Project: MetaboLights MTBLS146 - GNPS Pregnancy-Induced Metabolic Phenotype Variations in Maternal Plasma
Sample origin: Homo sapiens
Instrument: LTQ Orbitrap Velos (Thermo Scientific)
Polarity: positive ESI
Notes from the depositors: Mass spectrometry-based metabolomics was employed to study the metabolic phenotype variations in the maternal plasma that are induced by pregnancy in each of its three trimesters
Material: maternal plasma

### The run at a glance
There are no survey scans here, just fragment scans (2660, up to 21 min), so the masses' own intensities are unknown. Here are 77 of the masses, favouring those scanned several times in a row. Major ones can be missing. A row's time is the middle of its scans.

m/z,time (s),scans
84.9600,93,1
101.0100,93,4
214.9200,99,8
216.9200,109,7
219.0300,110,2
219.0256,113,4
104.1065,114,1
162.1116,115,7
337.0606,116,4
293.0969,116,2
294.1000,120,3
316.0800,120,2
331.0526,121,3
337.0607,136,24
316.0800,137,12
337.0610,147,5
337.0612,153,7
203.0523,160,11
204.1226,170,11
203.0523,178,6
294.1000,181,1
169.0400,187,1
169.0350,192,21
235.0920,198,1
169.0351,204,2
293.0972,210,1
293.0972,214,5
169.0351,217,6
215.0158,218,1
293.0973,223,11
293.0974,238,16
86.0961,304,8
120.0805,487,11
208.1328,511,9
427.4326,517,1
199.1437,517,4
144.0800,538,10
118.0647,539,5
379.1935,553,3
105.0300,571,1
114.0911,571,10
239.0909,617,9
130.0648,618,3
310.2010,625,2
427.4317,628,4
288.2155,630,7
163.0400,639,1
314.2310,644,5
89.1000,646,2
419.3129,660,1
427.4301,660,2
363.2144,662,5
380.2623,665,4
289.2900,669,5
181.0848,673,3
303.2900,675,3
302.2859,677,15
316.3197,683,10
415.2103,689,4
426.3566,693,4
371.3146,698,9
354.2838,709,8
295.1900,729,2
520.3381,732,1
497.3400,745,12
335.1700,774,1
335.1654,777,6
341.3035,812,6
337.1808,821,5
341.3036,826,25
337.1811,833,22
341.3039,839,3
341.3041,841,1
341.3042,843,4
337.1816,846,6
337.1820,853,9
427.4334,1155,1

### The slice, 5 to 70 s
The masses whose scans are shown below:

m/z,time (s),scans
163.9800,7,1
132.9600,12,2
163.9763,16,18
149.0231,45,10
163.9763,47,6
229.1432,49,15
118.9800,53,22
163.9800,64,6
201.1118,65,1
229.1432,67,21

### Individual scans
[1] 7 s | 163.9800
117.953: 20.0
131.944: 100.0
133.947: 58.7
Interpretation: Reads as inorganic or metal-containing ion. A better scan would help confirm this.

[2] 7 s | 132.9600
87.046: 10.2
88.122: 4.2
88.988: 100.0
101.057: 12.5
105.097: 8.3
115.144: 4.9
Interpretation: Reads as inorganic or metal-containing ion. A better scan would help confirm this.

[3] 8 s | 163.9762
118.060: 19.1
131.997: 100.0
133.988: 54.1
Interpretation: Reads as inorganic or metal-containing ion. A better scan would help confirm this.

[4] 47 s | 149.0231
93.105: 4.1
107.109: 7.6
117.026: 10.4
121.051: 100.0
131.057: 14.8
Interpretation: Tentative composition C8H5O3+. A better scan would help confirm this. Some main peaks are unassigned, so the spectrum may be mixed.

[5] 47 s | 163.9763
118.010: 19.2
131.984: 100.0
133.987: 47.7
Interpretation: Reads as inorganic or metal-containing ion. A better scan would help confirm this.

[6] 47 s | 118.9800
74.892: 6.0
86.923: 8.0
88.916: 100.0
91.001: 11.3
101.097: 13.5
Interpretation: Reads as inorganic or metal-containing ion. A better scan would help confirm this.

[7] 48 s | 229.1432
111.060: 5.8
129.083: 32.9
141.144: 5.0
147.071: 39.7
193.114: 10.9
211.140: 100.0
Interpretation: Tentative composition C12H21O4+. A better scan would help confirm this. Some main peaks are unassigned, so the spectrum may be mixed.

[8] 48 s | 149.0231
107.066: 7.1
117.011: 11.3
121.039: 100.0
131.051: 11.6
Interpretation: Tentative composition C8H5O3+. A better scan would help confirm this. Some main peaks are unassigned, so the spectrum may be mixed.

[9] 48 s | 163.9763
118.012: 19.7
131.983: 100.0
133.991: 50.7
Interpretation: Reads as inorganic or metal-containing ion. A better scan would help confirm this.

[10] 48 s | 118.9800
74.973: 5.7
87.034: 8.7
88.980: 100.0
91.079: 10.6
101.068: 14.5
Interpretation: Reads as inorganic or metal-containing ion. A better scan would help confirm this.

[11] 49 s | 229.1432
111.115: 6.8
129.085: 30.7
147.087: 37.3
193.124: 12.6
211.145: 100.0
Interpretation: Tentative composition C12H21O4+. A better scan would help confirm this. Some main peaks are unassigned, so the spectrum may be mixed.

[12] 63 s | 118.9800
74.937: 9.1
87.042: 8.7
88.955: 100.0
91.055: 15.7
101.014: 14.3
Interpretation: Reads as inorganic or metal-containing ion. A better scan would help confirm this.

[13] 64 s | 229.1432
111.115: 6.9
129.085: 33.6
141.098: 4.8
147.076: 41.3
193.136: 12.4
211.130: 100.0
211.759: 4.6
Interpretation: Tentative composition C12H21O4+. A better scan would help confirm this.

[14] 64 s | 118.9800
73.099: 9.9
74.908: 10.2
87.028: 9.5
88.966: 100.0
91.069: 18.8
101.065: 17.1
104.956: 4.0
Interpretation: Reads as inorganic or metal-containing ion. A better scan would help confirm this.

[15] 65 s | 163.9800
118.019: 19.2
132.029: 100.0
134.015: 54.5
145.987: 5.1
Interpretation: Reads as inorganic or metal-containing ion. A better scan would help confirm this.

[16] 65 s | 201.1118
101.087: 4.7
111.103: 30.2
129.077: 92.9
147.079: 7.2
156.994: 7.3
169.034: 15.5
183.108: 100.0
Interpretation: Tentative composition C10H17O4+. A better scan would help confirm this. Some main peaks are unassigned, so the spectrum may be mixed.

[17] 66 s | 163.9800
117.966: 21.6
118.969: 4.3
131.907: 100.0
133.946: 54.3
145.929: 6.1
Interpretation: Reads as inorganic or metal-containing ion.

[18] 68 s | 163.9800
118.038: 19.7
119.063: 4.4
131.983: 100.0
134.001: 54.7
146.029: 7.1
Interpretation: Reads as inorganic or metal-containing ion. A better scan would help confirm this.

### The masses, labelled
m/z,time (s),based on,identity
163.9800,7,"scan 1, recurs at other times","probably an inorganic or metal-containing ion (perhaps background, or a peak's tail)"
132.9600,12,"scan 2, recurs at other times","probably an inorganic or metal-containing ion (perhaps background, or a peak's tail)"
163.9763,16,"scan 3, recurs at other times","probably an inorganic or metal-containing ion (perhaps background, or a peak's tail)"
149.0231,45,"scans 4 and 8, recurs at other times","tentatively C8H5O3+ (the spectrum may be mixed) (perhaps background, or a peak's tail)"
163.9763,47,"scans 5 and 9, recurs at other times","probably an inorganic or metal-containing ion (perhaps background, or a peak's tail)"
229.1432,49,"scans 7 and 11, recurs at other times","tentatively C12H21O4+ (the spectrum may be mixed) (perhaps background, or a peak's tail)"
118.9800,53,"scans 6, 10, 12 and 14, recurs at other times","probably an inorganic or metal-containing ion (perhaps background, or a peak's tail)"
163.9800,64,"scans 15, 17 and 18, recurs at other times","probably an inorganic or metal-containing ion (perhaps background, or a peak's tail)"
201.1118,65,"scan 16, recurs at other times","tentatively C10H17O4+ (the spectrum may be mixed) (perhaps background, or a peak's tail)"
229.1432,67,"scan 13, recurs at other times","tentatively C12H21O4+ (perhaps background, or a peak's tail)"